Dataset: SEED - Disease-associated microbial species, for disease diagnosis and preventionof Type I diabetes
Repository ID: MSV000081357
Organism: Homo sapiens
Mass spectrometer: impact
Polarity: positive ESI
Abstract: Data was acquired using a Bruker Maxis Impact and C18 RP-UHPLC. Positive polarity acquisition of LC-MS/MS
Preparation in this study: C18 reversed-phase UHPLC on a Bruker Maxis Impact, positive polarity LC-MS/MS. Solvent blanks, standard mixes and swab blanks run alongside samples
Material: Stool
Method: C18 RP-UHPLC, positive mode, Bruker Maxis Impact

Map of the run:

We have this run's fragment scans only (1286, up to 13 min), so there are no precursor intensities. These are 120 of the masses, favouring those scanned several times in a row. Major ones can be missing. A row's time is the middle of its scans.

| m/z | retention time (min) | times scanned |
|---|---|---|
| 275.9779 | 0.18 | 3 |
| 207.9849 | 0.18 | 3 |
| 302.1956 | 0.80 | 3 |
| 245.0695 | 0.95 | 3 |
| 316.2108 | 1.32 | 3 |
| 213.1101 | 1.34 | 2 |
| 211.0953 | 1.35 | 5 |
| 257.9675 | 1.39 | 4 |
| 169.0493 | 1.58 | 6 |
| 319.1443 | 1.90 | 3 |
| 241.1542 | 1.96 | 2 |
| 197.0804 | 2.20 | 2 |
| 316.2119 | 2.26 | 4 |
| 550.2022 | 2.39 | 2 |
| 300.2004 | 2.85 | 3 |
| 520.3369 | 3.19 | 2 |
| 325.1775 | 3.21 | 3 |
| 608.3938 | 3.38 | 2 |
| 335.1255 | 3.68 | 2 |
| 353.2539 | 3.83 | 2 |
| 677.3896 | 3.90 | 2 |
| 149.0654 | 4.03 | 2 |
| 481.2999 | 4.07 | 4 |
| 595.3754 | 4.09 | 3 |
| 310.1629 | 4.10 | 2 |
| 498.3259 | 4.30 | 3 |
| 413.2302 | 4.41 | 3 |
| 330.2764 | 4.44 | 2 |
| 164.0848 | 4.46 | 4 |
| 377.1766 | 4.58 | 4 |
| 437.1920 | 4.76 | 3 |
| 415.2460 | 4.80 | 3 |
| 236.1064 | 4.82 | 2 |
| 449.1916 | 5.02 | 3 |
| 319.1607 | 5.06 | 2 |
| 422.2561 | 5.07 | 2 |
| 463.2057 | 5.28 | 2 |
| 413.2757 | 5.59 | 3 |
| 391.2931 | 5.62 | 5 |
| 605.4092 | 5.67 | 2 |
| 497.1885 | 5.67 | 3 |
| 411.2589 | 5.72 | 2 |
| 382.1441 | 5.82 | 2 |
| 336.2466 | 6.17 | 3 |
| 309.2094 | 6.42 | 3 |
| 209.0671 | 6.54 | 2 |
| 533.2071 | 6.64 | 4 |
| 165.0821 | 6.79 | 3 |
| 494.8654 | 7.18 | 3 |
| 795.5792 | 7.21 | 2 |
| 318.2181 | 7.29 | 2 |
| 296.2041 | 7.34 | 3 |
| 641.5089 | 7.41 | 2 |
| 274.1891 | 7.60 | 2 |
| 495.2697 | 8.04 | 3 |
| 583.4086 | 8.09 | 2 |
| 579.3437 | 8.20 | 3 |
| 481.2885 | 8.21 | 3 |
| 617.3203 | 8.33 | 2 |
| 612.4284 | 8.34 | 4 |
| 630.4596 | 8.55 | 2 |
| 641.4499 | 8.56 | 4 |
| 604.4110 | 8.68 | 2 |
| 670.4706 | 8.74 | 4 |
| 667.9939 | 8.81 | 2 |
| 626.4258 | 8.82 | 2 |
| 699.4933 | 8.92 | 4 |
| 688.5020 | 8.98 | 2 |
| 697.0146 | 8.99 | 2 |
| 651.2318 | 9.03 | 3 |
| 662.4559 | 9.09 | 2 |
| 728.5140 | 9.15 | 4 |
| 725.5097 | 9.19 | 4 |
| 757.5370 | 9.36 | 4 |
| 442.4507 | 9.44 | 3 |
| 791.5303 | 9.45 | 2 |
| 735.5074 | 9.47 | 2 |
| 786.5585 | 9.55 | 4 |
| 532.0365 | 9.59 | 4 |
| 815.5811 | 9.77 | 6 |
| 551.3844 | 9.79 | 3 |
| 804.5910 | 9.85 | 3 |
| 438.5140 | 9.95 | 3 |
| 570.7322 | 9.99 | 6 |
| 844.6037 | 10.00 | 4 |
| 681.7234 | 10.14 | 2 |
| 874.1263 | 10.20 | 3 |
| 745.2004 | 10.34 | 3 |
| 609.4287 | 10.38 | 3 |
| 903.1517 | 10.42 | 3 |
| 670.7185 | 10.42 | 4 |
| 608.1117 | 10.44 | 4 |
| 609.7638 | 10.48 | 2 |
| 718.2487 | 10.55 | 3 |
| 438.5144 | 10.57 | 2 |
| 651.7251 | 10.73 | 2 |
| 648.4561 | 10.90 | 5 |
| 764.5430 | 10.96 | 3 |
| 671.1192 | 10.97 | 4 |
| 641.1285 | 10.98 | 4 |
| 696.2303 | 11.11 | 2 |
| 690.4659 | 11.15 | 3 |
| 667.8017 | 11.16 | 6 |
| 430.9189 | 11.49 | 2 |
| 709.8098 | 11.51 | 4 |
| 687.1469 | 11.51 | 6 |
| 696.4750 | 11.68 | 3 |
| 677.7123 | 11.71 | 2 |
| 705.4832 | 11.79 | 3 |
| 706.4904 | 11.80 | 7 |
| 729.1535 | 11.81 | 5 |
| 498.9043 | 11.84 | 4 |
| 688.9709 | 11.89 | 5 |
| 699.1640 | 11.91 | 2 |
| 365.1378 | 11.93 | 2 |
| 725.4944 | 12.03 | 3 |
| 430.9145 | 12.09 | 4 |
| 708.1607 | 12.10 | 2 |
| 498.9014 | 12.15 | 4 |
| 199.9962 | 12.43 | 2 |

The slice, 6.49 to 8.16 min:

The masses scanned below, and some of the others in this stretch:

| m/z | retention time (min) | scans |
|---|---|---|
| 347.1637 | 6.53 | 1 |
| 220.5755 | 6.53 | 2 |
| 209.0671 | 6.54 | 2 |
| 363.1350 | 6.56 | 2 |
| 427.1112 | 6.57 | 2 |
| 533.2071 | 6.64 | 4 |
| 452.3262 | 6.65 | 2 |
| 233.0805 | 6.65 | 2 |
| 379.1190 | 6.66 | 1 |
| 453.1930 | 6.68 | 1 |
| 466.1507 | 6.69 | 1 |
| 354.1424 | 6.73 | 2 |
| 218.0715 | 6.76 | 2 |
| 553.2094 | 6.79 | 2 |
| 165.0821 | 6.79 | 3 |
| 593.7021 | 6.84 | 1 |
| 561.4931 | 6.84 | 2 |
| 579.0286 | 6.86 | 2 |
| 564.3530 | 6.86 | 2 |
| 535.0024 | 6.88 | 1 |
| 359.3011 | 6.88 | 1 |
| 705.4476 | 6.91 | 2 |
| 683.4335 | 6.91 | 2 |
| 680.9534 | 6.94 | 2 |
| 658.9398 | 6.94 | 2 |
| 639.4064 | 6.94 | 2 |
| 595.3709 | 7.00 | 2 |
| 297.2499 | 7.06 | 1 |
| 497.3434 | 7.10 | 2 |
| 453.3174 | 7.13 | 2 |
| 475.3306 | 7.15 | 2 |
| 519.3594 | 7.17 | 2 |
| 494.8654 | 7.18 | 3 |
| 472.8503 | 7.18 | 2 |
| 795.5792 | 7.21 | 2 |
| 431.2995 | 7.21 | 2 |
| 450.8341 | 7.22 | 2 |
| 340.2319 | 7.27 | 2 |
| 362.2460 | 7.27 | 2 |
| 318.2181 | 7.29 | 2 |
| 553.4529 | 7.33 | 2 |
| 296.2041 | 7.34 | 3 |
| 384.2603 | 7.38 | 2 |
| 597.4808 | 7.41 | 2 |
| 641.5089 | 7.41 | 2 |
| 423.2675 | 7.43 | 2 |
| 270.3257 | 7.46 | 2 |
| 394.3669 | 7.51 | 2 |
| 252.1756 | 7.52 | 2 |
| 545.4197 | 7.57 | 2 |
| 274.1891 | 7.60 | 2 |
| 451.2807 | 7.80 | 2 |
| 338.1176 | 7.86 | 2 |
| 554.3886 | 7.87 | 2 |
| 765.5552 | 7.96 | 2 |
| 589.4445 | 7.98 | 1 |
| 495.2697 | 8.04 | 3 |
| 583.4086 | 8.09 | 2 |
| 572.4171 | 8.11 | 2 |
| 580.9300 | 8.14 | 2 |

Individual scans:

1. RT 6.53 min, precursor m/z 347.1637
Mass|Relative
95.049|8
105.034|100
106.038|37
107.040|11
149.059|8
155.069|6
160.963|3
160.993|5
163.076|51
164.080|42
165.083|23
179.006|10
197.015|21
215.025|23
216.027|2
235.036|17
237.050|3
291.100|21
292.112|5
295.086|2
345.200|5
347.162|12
Precursor loses C4H8 to 291.100. Formula candidates: C15H27N2O5S+ 0.08. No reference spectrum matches.

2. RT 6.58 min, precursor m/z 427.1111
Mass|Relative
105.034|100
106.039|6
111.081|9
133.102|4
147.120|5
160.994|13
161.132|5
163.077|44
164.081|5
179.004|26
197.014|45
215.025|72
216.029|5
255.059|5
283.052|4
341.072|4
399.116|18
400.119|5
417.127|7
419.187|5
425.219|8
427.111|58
Precursor loses CO to 399.116. Formula candidates: C16H19N4O10+ 0.13. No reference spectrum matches.

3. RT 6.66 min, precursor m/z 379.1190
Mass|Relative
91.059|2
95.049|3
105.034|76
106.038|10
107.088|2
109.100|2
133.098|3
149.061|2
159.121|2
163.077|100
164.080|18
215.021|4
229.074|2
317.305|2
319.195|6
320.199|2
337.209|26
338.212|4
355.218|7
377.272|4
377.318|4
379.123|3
C20H20NaO6+; most likely C20H20O6 as [M+Na]+. No structure assigned. Class: Benzene and substituted derivatives. A better scan would help confirm this.
Fragment ions: 105.034 = C7H5O+; 163.077 = C10H11O2+

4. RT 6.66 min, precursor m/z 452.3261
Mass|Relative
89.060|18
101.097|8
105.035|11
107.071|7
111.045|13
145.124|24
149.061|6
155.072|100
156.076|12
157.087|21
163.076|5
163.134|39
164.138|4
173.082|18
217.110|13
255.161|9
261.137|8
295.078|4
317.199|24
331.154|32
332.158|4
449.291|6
Tentatively Bis[2-(2-butoxyethoxy)ethyl] hexandioate, CCCCOCCOCCOC(=O)CCCCC(=O)OCCOCCOCCCC (C22H42O8, [M+NH4]+).
Possible structures for C22H42O8 [M+NH4]+ (probability): Bis[2-(2-butoxyethoxy)ethyl] hexandioate, CCCCOCCOCCOC(=O)CCCCC(=O)OCCOCCOCCCC 0.51; bis[2-[2-(2-methylpropoxy)ethoxy]ethyl] hexanedioate, CC(C)COCCOCCOC(=O)CCCCC(=O)OCCOCCOCC(C)C 0.07; bis[2-(2-butoxyethoxy)ethyl] 3-methylpentanedioate, CCCCOCCOCCOC(=O)CC(C)CC(=O)OCCOCCOCCCC 0.05; bis[2-(2-butoxyethoxy)ethyl] 2-propylpropanedioate, CCCCOCCOCCOC(=O)C(CCC)C(=O)OCCOCCOCCCC 0.03; other 0.34
Fragment ions: 89.060 = C4H9O2+; 101.097 = C6H13O+; 105.035 = C7H5O+; 107.071 = C4H11O3+; 111.045 = C6H7O2+; 145.124 = C8H17O2+; 149.061 = C9H9O2+; 155.072 = C8H11O3+; 157.087 = C8H13O3+; 163.076 = C10H11O2+; 163.134 = C8H19O3+; 173.082 = C8H13O4+

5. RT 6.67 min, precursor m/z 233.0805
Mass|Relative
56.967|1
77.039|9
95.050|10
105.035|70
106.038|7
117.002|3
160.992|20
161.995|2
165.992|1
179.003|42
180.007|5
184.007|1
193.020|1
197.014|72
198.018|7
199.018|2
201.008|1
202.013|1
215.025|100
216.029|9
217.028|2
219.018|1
Tentative composition C11H14NaO4+. This ion alone may not settle the call. Much of the strong signal is not assigned to this ion.

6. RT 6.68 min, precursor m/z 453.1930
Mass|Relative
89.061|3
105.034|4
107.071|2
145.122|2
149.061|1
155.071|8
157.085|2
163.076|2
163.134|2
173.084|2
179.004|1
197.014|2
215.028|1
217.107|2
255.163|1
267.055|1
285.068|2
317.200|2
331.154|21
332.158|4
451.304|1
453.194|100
Tentative composition C24H30NaO7+. A better scan would help confirm this.
Possible structures for C24H30O7 [M+Na]+ (probability): CC(COCCOCCOCC(C)OC(=O)c1ccccc1)OC(=O)c1ccccc1 0.16; other 0.84
Fragment ions: 105.034 = C7H5O+; 107.071 = C4H11O3+; 145.122 = C8H17O2+; 149.061 = C9H9O2+; 155.071 = C8H11O3+; 163.076 = C10H11O2+; 163.134 = C8H19O3+; 453.194 = C24H30NaO7+ precursor

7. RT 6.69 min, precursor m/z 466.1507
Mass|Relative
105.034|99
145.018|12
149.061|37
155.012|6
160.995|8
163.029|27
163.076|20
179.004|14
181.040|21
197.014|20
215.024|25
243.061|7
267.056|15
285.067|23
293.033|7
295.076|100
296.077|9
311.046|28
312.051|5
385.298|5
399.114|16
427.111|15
No formula scored well. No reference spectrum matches.

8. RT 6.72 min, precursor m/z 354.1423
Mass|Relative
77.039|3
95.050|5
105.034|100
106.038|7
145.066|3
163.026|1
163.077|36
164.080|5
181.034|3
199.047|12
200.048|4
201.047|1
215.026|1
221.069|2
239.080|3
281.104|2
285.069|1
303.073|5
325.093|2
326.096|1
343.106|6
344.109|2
No formula scored well. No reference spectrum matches.

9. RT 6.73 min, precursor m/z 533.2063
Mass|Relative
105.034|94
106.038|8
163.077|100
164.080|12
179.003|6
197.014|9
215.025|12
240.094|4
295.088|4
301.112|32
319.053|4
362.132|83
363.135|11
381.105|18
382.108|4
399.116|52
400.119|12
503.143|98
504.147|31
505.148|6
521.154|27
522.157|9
Tentative composition C26H26FN8O4+. The call may need more than this one scan.
Possible structures for C26H25FN8O4 [M+H]+ (probability): C#CCN(Cc1cc2c(=O)[nH]c(C)nc2cc1C)c1ccc(C(=O)NC(CCc2nn[nH]n2)C(=O)O)c(F)c1 0.36; other 0.64

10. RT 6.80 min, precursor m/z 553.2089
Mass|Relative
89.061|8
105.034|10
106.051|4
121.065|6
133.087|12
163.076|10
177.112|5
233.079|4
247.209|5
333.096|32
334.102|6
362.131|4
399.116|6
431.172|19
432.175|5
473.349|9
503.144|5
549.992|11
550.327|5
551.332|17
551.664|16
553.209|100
Tentative composition C28H34NaO10+. A better scan would help confirm this.
Fragment ions: 89.061 = C4H9O2+; 105.034 = C7H5O+; 121.065 = C8H9O+; 133.087 = C6H13O3+; 163.076 = C10H11O2+; 177.112 = C8H17O4+; 247.209 = C17H27O+; 553.209 = C28H34NaO10+ precursor

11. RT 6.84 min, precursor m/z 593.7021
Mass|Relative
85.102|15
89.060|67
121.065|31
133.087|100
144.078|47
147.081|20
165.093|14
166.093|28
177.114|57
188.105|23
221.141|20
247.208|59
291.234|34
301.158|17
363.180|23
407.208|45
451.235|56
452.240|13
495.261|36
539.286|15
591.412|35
Fragments with one fitting formula: 89.060 C4H9O2+, 85.102 C6H13+. No formula scored well. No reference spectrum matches.

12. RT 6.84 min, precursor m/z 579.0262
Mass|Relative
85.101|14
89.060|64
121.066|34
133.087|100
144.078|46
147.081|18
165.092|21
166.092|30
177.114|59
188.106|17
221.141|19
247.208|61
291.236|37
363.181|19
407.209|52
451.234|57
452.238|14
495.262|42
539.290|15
Fragments with one fitting formula: 89.060 C4H9O2+, 85.101 C6H13+. No formula scored well. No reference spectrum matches.

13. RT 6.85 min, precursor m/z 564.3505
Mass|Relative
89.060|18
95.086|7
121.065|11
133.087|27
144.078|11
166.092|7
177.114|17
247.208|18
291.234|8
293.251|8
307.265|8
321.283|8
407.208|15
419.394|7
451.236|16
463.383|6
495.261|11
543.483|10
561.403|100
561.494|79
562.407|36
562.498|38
Fragments with one fitting formula: 95.086 C7H11+, 89.060 C4H9O2+. No formula scored well. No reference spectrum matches.

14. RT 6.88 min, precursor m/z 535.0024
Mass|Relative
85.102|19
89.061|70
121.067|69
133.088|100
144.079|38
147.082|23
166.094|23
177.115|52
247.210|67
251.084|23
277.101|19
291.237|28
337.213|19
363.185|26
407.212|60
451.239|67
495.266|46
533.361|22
Fragments with one fitting formula: 89.061 C4H9O2+, 85.102 C6H13+. No formula scored well. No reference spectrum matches.

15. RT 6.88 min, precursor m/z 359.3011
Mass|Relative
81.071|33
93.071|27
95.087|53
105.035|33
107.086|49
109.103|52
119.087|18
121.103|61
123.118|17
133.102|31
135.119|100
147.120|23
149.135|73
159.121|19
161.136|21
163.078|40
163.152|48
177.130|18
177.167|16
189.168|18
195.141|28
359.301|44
Fragments with one fitting formula: 123.118 C9H15+, 107.086 C8H11+, 95.087 C7H11+, 93.071 C7H9+, 81.071 C6H9+. No formula scored well. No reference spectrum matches.

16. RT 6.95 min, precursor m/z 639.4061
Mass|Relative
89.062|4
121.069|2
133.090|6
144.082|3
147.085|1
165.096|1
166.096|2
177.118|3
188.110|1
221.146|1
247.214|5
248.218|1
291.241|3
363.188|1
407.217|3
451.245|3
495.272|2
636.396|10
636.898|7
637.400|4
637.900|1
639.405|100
Tentative composition C33H60NaO10+. This ion alone may not settle the call.

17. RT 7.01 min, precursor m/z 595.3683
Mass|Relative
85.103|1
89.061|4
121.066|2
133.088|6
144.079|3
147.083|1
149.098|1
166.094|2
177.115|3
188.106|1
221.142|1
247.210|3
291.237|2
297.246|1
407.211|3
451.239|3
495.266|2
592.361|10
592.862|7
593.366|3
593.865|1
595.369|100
Fragments with one fitting formula: 89.061 C4H9O2+, 85.103 C6H13+. No formula scored well. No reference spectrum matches.

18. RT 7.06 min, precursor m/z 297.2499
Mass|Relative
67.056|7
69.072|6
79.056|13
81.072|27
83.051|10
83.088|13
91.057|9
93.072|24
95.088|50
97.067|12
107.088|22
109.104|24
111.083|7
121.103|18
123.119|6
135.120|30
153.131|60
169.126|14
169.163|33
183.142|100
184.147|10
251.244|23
Precursor loses CH2O2 to 251.244. Fragments with one fitting formula: 95.088 C7H11+, 81.072 C6H9+, 79.056 C6H7+, 69.072 C5H9+. No formula scored well. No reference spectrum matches.

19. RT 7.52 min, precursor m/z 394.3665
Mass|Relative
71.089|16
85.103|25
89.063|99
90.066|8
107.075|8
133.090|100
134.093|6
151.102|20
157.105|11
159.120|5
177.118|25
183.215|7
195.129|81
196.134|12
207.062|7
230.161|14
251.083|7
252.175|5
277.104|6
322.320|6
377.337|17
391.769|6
Precursor loses NH3 to 377.337. Fragments with one fitting formula: 85.103 C6H13+. No formula scored well. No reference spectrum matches.

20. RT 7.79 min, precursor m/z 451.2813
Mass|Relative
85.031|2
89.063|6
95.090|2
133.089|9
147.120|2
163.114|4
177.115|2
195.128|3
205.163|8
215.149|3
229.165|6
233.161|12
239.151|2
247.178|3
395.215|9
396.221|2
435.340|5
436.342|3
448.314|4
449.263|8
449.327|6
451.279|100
Precursor loses C4H8 to 395.215. No formula scored well. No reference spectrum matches.

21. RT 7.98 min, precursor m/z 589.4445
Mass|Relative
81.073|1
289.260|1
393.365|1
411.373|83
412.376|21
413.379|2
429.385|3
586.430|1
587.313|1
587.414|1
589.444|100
Formula candidates: C31H61N2O8+ 0.10. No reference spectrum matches.

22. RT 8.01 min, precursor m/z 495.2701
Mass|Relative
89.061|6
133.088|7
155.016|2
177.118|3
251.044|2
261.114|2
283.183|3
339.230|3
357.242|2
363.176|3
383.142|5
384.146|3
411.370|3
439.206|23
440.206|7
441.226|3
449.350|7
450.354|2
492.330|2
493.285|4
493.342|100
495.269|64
Tentative composition C30H40O4P+. A better scan would help confirm this.

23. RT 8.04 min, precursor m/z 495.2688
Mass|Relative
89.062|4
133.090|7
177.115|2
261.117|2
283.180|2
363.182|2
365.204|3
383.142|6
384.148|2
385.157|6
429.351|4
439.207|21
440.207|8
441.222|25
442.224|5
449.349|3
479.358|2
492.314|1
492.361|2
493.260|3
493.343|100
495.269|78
Tentative composition C30H40O4P+. A better scan would help confirm this.

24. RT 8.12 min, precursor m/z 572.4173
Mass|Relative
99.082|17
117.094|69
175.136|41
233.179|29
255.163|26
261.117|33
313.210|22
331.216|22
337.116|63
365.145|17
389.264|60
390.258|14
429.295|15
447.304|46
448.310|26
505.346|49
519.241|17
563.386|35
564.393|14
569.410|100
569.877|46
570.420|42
Fragments with one fitting formula: 99.082 C6H11O+. No formula scored well. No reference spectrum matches.

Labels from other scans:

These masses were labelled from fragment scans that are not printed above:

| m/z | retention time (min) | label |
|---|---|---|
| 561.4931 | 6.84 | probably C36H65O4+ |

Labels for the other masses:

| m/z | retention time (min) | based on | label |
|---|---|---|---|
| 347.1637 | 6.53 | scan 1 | unknown |
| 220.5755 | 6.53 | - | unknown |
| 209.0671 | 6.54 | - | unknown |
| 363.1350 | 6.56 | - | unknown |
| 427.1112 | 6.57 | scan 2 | unknown |
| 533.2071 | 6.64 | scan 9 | tentatively C26H26FN8O4+ |
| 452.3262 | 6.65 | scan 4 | tentatively Bis[2-(2-butoxyethoxy)ethyl] hexandioate, C22H42O8 [M+NH4]+, usually a lab contaminant |
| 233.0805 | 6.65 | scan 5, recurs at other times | tentatively C11H14NaO4+ (the spectrum may be mixed) (perhaps background, or a peak's tail) |
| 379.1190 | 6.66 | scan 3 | probably C20H20O6 [M+Na]+ |
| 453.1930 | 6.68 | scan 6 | tentatively C24H30NaO7+ |
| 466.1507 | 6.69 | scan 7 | unknown |
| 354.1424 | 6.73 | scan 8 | unknown |
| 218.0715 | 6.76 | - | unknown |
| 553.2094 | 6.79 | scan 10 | tentatively C28H34NaO10+ |
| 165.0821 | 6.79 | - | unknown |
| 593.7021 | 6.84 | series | probably an ethoxylated polymer, in a series with steps of C2H4O |
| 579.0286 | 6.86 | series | probably an ethoxylated polymer, in a series with steps of C2H4O |
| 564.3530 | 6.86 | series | probably an ethoxylated polymer, in a series with steps of C2H4O |
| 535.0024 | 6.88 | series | probably an ethoxylated polymer, in a series with steps of C2H4O |
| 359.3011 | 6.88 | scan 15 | unknown |
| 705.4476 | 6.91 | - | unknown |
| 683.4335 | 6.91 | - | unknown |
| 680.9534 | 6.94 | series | probably an ethoxylated polymer, in a series with steps of C2H4O |
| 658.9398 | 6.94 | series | probably an ethoxylated polymer, in a series with steps of C2H4O |
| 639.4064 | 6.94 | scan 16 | tentatively C33H60NaO10+ |
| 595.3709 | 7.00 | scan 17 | unknown |
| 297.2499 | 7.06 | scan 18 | unknown |
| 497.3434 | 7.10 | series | probably an ethoxylated polymer, in a series with steps of C2H4O |
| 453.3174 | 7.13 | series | probably an ethoxylated polymer, in a series with steps of C2H4O |
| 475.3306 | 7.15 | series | probably an ethoxylated polymer, in a series with steps of C2H4O |
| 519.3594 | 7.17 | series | probably an ethoxylated polymer, in a series with steps of C2H4O |
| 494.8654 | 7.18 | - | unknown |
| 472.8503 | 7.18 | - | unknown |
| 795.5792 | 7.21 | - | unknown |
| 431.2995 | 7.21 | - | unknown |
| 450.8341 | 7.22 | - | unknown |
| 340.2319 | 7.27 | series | probably an ethoxylated polymer, in a series with steps of C2H4O |
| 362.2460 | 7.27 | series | probably an ethoxylated polymer, in a series with steps of C2H4O |
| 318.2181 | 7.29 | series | probably an ethoxylated polymer, in a series with steps of C2H4O |
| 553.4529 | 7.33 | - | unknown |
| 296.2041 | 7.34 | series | probably an ethoxylated polymer, in a series with steps of C2H4O |
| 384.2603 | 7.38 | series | probably an ethoxylated polymer, in a series with steps of C2H4O |
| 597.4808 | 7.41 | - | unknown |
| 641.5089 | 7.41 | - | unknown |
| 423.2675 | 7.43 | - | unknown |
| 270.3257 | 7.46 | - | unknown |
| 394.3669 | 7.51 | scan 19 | unknown |
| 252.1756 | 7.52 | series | probably an ethoxylated polymer, in a series with steps of C2H4O |
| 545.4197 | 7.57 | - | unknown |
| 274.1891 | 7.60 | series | probably an ethoxylated polymer, in a series with steps of C2H4O |
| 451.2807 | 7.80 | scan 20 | unknown |
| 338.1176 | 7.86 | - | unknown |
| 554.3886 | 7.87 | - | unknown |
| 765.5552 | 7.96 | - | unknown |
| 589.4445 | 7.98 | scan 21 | unknown |
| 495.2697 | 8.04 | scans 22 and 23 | tentatively C30H40O4P+ |
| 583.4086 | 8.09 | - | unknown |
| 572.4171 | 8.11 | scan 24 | unknown |
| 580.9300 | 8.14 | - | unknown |